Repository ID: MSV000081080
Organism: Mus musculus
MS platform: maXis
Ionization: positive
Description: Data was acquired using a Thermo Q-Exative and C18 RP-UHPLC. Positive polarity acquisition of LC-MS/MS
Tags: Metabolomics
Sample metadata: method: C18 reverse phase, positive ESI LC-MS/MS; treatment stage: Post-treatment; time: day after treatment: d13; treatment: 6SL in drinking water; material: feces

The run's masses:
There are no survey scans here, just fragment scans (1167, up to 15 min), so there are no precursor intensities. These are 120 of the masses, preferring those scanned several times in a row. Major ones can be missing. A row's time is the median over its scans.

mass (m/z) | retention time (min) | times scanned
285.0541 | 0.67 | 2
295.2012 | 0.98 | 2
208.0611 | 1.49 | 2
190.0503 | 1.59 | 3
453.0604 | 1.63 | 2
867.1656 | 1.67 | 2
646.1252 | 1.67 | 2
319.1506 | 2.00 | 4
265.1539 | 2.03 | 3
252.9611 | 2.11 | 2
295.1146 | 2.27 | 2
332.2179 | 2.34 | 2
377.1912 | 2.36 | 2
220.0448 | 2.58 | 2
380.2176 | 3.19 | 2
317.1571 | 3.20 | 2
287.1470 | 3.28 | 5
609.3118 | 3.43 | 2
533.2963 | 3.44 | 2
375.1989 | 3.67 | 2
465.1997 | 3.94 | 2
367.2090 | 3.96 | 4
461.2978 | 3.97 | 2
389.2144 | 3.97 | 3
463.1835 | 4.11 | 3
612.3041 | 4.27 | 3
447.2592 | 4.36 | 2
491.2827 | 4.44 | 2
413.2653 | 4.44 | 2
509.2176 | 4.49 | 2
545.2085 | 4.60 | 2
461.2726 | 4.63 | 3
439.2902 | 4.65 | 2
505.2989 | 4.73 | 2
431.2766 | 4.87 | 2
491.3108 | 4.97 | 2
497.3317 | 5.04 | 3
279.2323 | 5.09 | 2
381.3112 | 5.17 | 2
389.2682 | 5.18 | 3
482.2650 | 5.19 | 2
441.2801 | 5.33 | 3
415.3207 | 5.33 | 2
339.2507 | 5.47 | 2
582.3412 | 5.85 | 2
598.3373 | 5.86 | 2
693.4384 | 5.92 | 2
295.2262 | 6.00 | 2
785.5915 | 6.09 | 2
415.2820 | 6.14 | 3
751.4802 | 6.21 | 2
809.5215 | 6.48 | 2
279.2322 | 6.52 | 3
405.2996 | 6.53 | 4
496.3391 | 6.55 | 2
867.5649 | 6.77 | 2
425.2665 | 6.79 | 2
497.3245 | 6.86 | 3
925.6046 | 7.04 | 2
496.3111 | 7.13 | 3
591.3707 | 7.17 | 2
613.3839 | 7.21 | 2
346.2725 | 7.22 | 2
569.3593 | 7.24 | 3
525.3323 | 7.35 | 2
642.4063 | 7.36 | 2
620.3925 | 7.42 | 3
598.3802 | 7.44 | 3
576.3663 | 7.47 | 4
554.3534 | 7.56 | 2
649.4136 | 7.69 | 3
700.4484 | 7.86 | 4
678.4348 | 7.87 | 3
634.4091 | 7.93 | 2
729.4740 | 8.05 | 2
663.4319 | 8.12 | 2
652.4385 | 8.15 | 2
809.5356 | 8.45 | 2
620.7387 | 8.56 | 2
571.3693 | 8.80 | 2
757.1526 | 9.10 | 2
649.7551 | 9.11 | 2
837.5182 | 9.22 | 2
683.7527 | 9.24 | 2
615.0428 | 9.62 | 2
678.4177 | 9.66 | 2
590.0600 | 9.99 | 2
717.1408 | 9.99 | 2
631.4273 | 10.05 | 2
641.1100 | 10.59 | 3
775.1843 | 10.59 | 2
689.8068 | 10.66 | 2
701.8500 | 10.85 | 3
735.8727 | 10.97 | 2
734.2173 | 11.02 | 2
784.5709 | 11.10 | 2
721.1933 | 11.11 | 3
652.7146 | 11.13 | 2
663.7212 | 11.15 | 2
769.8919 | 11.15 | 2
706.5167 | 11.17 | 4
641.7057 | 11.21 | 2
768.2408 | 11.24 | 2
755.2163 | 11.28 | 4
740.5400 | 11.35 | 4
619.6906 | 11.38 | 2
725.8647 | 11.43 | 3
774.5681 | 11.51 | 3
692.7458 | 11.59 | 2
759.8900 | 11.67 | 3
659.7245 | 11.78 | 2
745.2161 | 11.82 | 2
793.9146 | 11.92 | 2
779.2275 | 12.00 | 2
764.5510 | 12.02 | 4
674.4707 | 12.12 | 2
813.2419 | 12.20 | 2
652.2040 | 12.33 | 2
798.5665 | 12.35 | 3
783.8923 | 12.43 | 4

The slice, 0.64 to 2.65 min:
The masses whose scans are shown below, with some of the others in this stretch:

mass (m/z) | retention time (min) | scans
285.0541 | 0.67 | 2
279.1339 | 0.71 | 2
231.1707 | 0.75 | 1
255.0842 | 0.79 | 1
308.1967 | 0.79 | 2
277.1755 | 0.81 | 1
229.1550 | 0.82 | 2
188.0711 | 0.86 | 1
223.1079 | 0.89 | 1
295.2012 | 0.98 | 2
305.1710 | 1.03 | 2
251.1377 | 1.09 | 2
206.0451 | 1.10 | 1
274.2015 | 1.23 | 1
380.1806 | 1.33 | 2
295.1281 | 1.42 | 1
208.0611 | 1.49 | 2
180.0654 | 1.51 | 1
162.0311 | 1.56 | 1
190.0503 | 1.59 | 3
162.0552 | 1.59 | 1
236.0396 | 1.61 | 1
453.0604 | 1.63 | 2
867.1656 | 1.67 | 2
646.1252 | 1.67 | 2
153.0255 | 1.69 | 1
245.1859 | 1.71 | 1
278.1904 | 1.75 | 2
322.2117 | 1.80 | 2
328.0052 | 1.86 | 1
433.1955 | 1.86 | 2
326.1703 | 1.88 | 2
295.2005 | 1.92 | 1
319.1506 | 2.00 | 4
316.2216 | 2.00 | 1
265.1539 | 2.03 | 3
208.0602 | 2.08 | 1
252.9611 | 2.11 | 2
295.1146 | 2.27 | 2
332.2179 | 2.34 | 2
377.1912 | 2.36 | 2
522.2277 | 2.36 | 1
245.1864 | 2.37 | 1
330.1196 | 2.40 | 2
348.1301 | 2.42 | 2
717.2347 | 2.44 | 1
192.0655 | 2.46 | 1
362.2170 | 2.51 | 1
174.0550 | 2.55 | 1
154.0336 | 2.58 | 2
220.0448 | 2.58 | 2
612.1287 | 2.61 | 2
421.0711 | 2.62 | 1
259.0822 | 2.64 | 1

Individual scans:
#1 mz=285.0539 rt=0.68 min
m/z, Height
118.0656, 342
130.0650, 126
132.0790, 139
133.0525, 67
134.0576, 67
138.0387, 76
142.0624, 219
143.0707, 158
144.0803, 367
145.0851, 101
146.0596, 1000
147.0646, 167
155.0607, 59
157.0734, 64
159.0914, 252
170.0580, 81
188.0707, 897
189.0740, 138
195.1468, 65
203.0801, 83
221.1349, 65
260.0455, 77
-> Likely 3-(1H-indol-3-yl)-2-(sulfoamino)propanoic acid, O=C(O)C(Cc1c[nH]c2ccccc12)NS(=O)(=O)O (C11H12N2O5S, [M+H]+).
Possible structures for C11H12N2O5S [M+H]+ (probability): 3-(1H-indol-3-yl)-2-(sulfoamino)propanoic acid, O=C(O)C(Cc1c[nH]c2ccccc12)NS(=O)(=O)O, p=0.70; none of these, p=0.30
Peak assignments: 118.0656 = C8H8N+ from *c1c[nH]c2ccccc12; 130.0650 = C9H8N+ indolylmethyl (quinolinium); 138.0387 = C3H8NO5+; 143.0707 = C7H11O3+; 144.0803 = C10H10N+; 146.0596 = C9H8NO+; 155.0607 = C10H7N2+; 159.0914 = C10H11N2+ tryptophan immonium; 188.0707 = C11H10NO2+ from *C(Cc1c[nH]c2ccccc12)C(=O)O; 203.0801 = C11H11N2O2+ from *NC(Cc1c[nH]c2ccccc12)C(=O)O

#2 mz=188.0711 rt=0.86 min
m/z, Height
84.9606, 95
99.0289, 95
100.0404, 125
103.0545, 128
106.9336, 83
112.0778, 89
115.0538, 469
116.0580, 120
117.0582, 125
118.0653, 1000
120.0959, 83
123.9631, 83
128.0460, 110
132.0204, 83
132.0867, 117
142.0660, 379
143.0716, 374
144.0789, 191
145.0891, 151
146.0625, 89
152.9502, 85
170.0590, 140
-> The ion is C11H10NO2+.
Peak assignments: 103.0545 = C8H7+ (C3H3NO2 lost); 115.0538 = C9H7+ (C2H3NO2 lost); 118.0653 = C8H8N+ (C3H2O2 lost); 170.0590 = C11H8NO+ (H2O lost)

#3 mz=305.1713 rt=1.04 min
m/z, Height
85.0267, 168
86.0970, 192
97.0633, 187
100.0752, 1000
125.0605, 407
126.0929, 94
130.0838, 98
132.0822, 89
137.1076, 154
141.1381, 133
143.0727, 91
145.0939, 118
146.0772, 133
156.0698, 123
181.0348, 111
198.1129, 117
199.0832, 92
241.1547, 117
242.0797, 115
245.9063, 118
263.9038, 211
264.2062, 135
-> Best ion formula, uncertain: C13H25N2O6+. This scan alone may not settle the call.
Peak assignments: 86.0970 = C5H12N+; 100.0752 = C5H10NO+; 125.0605 = C7H9O2+; 137.1076 = C8H13N2+; 141.1381 = C8H17N2+; 198.1129 = C10H16NO3+; 241.1547 = C12H21N2O3+ (CH2O2 + H2O lost)

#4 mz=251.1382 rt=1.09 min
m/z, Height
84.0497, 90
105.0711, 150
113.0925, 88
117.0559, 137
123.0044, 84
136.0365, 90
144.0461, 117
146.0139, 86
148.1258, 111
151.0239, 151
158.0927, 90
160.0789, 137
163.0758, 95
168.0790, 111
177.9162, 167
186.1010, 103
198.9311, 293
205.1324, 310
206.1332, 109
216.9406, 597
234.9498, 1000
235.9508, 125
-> Losses from the precursor: CH2O2 to 205.1324. Formula: undetermined. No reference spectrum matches.

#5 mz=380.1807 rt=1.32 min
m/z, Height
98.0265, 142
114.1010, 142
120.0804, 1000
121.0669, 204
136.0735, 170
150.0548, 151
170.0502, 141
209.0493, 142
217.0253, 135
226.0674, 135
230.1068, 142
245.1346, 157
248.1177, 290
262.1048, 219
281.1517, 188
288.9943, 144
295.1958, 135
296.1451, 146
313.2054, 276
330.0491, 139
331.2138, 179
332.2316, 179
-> By mass alone: 120.0804 C8H10N+. Formula: undetermined. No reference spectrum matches.

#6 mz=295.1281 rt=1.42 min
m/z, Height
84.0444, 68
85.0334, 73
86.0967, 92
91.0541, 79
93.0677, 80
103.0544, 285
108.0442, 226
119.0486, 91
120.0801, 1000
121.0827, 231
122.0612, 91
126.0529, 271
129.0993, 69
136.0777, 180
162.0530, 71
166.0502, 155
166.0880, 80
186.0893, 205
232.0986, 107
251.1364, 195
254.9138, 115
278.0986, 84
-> Likely formula C14H18N2O5 ([M+H]+, ion C14H19N2O5+). Likely class: Carboxylic acids and derivatives.
Possible structures for C14H18N2O5 [M+H]+ (probability): Glutamylphenylalanine, NC(CCC(=O)NC(Cc1ccccc1)C(=O)O)C(=O)O, p=0.38; none of these, p=0.62
Peak assignments: 84.0444 = C4H6NO+; 86.0967 = C5H12N+; 91.0541 = C7H7+; 103.0544 = C8H7+; 108.0442 = C6H6NO+; 119.0486 = C8H7O+; 120.0801 = C8H10N+; 166.0502 = C8H8NO3+

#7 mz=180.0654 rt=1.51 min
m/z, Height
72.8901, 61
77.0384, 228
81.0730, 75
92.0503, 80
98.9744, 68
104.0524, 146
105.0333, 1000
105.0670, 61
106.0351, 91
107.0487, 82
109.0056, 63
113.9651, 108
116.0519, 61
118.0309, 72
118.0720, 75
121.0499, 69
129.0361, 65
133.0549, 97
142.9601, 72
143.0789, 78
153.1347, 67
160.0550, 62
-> The ion is C9H10NO3+.
Peak assignments: 77.0384 = C6H5+; 92.0503 = C6H6N+ (C3H4O3 lost); 105.0333 = C7H5O+ (C2H5NO2 lost); 107.0487 = C7H7O+ (C2H3NO2 lost)

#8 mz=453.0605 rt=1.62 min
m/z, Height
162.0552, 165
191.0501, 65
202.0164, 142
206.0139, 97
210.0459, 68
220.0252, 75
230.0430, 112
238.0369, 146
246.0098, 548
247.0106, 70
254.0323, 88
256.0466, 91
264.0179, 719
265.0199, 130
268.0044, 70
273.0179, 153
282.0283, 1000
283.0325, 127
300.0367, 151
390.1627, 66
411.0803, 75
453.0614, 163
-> Formula candidates: C18H17N2O10S+ 0.21. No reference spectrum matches.

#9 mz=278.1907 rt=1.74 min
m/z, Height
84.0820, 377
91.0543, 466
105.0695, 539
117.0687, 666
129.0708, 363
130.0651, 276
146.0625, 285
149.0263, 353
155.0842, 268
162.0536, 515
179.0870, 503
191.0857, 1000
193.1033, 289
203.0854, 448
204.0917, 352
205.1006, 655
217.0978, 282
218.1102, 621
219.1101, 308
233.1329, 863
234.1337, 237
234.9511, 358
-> The ion is C20H24N+. This scan alone may not settle the call.

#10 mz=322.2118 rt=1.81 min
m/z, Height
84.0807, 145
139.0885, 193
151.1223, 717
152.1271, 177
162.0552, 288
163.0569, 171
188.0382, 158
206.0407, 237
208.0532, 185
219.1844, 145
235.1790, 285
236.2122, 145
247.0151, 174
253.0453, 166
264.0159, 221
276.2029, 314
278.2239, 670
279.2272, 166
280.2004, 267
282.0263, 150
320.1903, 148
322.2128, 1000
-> Best ion formula, uncertain: C17H28N3O3+. This scan alone may not settle the call.

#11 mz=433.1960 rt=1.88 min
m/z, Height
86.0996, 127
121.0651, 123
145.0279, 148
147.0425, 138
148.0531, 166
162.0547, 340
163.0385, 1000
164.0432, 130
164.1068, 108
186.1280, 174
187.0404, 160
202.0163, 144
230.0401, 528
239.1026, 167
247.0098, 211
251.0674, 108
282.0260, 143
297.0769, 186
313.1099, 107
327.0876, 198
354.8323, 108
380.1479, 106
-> Best ion formula, uncertain: C22H29N2O7+. This scan alone may not settle the call.
Peak assignments: 121.0651 = C8H9O+; 145.0279 = C9H5O2+; 162.0547 = C9H8NO2+; 163.0385 = C9H7O3+; 164.1068 = C10H14NO+; 186.1280 = C13H16N+; 239.1026 = C11H15N2O4+; 251.0674 = C11H11N2O5+; 313.1099 = C21H15NO2+•; 380.1479 = C22H22NO5+ (2 H2O + NH3 lost)

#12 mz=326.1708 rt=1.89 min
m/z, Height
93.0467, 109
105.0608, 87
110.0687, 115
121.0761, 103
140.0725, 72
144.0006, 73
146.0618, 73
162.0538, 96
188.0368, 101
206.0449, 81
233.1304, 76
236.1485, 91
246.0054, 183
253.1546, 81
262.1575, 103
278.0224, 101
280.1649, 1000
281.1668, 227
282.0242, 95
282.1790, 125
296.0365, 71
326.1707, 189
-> Losses from the precursor: CH2O2 to 280.1649. By mass alone: 121.0761 C7H9N2+. Formula candidates: C15H24N3O5+ 0.15. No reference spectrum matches.

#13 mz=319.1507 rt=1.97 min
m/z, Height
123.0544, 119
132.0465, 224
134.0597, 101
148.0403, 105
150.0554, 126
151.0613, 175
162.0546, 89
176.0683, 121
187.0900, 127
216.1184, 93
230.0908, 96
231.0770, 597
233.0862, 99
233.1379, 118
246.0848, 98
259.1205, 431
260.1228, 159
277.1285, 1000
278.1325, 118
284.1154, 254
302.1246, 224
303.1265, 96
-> Likely formula C14H18N6O3 ([M+H]+, ion C14H19N6O3+). This scan alone may not settle the call.
Peak assignments: 123.0544 = C6H7N2O+; 134.0597 = C8H8NO+; 150.0554 = C8H8NO2+; 151.0613 = C6H7N4O+; 162.0546 = C9H8NO2+; 176.0683 = C8H8N4O+•; 231.0770 = C12H11N2O3+ (C2H8N4 lost); 277.1285 = C13H17N4O3+ (CH2N2 lost); 284.1154 = C14H14N5O2+ (H2O + NH3 lost); 302.1246 = C14H16N5O3+ (NH3 lost)

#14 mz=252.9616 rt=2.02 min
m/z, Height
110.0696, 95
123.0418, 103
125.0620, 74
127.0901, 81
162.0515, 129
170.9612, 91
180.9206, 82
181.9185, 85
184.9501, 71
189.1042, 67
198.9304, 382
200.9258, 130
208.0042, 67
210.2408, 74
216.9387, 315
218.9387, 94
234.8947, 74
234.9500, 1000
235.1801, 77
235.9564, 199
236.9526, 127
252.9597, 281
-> Likely inorganic or metal-containing ion. This scan alone may not settle the call.

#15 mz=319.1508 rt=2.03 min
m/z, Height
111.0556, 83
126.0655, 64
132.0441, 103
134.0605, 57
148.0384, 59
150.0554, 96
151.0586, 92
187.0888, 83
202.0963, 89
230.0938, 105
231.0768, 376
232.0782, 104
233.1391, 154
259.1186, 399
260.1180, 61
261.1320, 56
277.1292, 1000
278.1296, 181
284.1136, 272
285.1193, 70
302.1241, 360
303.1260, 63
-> Best ion formula, uncertain: C14H19N6O3+. This scan alone may not settle the call.
Peak assignments: 111.0556 = C5H7N2O+; 126.0655 = C5H8N3O+; 132.0441 = C8H6NO+; 134.0605 = C8H8NO+; 148.0384 = C8H6NO2+; 150.0554 = C8H8NO2+; 202.0963 = C11H12N3O+; 231.0768 = C12H11N2O3+ (C2H8N4 lost); 233.1391 = C12H17N4O+ (C2H2N2O2 lost); 259.1186 = C13H15N4O2+ (CH4N2O lost); 277.1292 = C13H17N4O3+ (CH2N2 lost); 284.1136 = C14H14N5O2+ (H2O + NH3 lost); 302.1241 = C14H16N5O3+ (NH3 lost)

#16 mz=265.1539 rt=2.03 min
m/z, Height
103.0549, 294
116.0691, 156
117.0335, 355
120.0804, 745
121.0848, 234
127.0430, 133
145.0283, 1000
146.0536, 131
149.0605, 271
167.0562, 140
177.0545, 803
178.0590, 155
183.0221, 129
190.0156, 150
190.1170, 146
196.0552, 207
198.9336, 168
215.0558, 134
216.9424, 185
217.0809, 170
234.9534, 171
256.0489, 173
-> Likely formula C14H20N2O3 ([M+H]+, ion C14H21N2O3+).

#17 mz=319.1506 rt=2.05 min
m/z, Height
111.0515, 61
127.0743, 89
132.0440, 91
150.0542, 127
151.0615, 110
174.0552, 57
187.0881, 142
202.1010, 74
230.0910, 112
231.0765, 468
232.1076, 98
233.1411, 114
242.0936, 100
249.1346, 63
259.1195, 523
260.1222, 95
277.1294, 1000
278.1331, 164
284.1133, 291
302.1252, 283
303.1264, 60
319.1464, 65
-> Best ion formula, uncertain: C14H19N6O3+. This scan alone may not settle the call.
Peak assignments: 127.0743 = C7H11O2+; 132.0440 = C8H6NO+; 150.0542 = C8H8NO2+; 151.0615 = C6H7N4O+; 174.0552 = C10H8NO2+; 231.0765 = C12H11N2O3+ (C2H8N4 lost); 232.1076 = C12H14N3O2+ (C2H5N3O lost); 249.1346 = C12H17N4O2+ (C2H2N2O lost); 259.1195 = C13H15N4O2+ (CH4N2O lost); 277.1294 = C13H17N4O3+ (CH2N2 lost); 284.1133 = C14H14N5O2+ (H2O + NH3 lost); 302.1252 = C14H16N5O3+ (NH3 lost)

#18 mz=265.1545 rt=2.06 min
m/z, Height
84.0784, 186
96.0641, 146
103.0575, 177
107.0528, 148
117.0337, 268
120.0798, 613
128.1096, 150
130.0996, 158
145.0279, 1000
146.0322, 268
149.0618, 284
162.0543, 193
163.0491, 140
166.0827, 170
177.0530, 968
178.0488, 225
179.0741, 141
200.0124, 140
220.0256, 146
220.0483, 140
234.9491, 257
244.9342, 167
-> Likely formula C14H20N2O3 ([M+H]+, ion C14H21N2O3+).

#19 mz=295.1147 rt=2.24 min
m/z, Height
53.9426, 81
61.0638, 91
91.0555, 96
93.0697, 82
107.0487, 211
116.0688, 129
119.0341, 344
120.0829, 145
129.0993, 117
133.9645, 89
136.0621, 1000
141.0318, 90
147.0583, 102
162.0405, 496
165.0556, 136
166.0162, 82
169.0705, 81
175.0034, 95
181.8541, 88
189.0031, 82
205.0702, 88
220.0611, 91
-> Best ion formula, uncertain: C11H15N6O4+. This scan alone may not settle the call.
Peak assignments: 61.0638 = C3H9O+; 93.0697 = C7H9+; 107.0487 = C7H7O+; 136.0621 = C5H6N5+; 162.0405 = C6H4N5O+

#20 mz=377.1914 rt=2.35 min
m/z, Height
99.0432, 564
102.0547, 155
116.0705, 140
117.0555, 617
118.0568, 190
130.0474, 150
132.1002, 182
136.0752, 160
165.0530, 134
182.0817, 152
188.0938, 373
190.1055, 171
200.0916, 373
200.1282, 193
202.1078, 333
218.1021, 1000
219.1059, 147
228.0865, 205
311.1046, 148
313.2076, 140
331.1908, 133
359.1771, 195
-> Best ion formula, uncertain: C16H29N2O8+.
Possible structures for C16H28N2O8 [M+H]+ (probability): CCOC(=O)CN(CCN(CC(=O)OCC)CC(=O)OCC)CC(=O)O, p=0.06; CCOC(=O)C(O)CC(=O)NC(C(=O)NC(C(=O)O)C(C)CC)C(C)O, p=0.03; CC=C(NCC(=O)C(O)C(O)C(O)CO)C(=O)NC(CC(C)C)C(=O)O (in silico), p=0.03; none of these, p=0.88
Peak assignments: 99.0432 = C5H7O2+; 102.0547 = C4H8NO2+; 116.0705 = C5H10NO2+; 136.0752 = C8H10NO+; 182.0817 = C9H12NO3+; 188.0938 = C11H12N2O+•; 200.0916 = C9H14NO4+; 200.1282 = C10H18NO3+; 202.1078 = C9H16NO4+; 218.1021 = C9H16NO5+; 228.0865 = C10H14NO5+

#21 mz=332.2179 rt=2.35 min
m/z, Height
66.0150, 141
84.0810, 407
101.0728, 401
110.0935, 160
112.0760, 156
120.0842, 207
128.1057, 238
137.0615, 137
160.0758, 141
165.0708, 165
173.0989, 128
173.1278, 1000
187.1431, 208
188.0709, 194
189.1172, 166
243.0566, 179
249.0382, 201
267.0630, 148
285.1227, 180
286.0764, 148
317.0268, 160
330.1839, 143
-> Best ion formula, uncertain: C15H30N3O5+. Some main peaks are unassigned, so the spectrum may be mixed.

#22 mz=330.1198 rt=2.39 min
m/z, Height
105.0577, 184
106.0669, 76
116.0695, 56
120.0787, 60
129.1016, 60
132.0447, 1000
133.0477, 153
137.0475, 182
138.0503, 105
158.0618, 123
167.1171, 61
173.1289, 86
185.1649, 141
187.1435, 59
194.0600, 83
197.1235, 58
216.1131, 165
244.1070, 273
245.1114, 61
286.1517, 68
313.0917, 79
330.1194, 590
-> Best ion formula, uncertain: C15H16N5O4+. This scan alone may not settle the call.
Peak assignments: 105.0577 = C7H7N+•; 132.0447 = C8H6NO+; 137.0475 = C7H7NO2+•; 194.0600 = C13H8NO+; 216.1131 = C12H14N3O+; 244.1070 = C13H14N3O2+ (C2H2N2O2 lost); 313.0917 = C15H13N4O4+ (NH3 lost); 330.1194 = C15H16N5O4+ (precursor)

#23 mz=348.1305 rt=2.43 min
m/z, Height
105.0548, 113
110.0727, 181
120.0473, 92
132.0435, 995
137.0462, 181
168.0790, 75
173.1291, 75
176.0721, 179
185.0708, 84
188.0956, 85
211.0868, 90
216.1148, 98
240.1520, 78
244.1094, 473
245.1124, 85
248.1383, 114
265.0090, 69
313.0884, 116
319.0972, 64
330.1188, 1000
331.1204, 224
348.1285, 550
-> Losses from the precursor: H2O to 330.1188. By mass alone: 105.0548 C4H9O3+. Formula: undetermined. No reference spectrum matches.

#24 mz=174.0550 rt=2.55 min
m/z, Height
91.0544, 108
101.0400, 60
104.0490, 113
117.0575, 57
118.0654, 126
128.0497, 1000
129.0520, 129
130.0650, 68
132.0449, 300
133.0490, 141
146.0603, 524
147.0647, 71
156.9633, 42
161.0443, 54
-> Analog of (2-oxo-2,3-dihydro-1H-indol-3-yl)acetic acid (O=C(O)CC1C(O)=Nc2ccccc21); mass difference -18.0106, -H2O. (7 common, 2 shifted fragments) Ion formula C10H8NO2+. Most simply water lost: an anhydro form, or an in-source dehydration ion of the same compound, position undetermined. The scaffold is a hypothesis.
Peak assignments: 91.0544 = C7H7+ (C3HNO2 lost); 104.0490 = C7H6N+ (C3H2O2 lost); 118.0654 = C8H8N+ (C2O2 lost); 128.0497 = C9H6N+ (CH2O2 lost); 132.0449 = C8H6NO+ (C2H2O lost); 146.0603 = C9H8NO+ (CO lost)

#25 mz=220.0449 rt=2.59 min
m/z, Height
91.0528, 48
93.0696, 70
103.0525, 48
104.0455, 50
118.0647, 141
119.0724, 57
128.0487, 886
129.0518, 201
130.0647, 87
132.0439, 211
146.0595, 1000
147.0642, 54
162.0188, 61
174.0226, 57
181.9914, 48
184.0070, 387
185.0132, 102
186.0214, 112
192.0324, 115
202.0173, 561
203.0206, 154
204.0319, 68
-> Formula: undetermined. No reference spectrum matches.

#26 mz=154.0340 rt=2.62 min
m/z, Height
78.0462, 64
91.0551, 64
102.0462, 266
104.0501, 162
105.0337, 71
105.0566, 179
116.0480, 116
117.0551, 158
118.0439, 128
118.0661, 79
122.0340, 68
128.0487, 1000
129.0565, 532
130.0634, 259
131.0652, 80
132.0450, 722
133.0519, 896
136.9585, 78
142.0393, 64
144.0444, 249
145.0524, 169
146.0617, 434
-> By mass alone: 104.0501 C7H6N+. Formula: undetermined. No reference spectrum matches.

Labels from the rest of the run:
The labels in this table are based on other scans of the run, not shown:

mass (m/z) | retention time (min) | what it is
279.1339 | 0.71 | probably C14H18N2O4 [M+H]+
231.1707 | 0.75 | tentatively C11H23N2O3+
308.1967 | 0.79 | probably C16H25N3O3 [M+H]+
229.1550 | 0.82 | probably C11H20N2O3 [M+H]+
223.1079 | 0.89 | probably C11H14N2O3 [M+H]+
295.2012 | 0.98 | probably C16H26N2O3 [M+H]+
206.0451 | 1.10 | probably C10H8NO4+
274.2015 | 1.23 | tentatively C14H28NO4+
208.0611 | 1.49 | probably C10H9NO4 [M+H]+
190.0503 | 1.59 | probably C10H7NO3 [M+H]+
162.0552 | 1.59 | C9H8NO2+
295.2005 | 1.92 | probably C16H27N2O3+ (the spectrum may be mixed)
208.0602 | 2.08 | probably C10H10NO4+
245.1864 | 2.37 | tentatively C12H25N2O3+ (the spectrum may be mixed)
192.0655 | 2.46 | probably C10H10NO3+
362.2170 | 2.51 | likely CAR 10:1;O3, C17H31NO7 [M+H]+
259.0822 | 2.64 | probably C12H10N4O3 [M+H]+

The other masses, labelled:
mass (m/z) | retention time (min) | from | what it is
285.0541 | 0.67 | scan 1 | likely 3-(1H-indol-3-yl)-2-(sulfoamino)propanoic acid, C11H12N2O5S [M+H]+
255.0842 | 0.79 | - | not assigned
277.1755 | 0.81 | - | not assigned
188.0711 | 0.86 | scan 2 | C11H10NO2+
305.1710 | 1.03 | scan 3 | tentatively C13H25N2O6+
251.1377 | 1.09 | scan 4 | not assigned
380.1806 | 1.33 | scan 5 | not assigned
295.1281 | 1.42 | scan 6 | probably C14H18N2O5 [M+H]+
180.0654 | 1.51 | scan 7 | C9H10NO3+
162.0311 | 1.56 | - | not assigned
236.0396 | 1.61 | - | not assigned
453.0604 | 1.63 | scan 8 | not assigned
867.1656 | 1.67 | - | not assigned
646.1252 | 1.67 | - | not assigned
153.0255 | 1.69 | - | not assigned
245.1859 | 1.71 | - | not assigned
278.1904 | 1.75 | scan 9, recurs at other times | probably C20H24N+ (perhaps background, or a peak's tail)
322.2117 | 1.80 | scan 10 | tentatively C17H28N3O3+
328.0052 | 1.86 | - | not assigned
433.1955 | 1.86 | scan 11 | tentatively C22H29N2O7+
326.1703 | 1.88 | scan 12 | not assigned
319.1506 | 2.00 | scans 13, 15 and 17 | probably C14H18N6O3 [M+H]+
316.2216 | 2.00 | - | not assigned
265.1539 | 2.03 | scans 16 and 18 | probably C14H20N2O3 [M+H]+
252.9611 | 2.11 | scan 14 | probably an inorganic or metal-containing ion
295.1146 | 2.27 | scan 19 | tentatively C11H15N6O4+
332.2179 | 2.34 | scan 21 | tentatively C15H30N3O5+ (the spectrum may be mixed)
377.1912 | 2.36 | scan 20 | tentatively C16H29N2O8+
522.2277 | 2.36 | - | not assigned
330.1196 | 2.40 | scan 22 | tentatively C15H16N5O4+
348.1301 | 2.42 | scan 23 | not assigned
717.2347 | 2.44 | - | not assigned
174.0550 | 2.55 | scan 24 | C10H8NO2+
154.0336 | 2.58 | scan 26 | not assigned
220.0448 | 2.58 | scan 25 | not assigned
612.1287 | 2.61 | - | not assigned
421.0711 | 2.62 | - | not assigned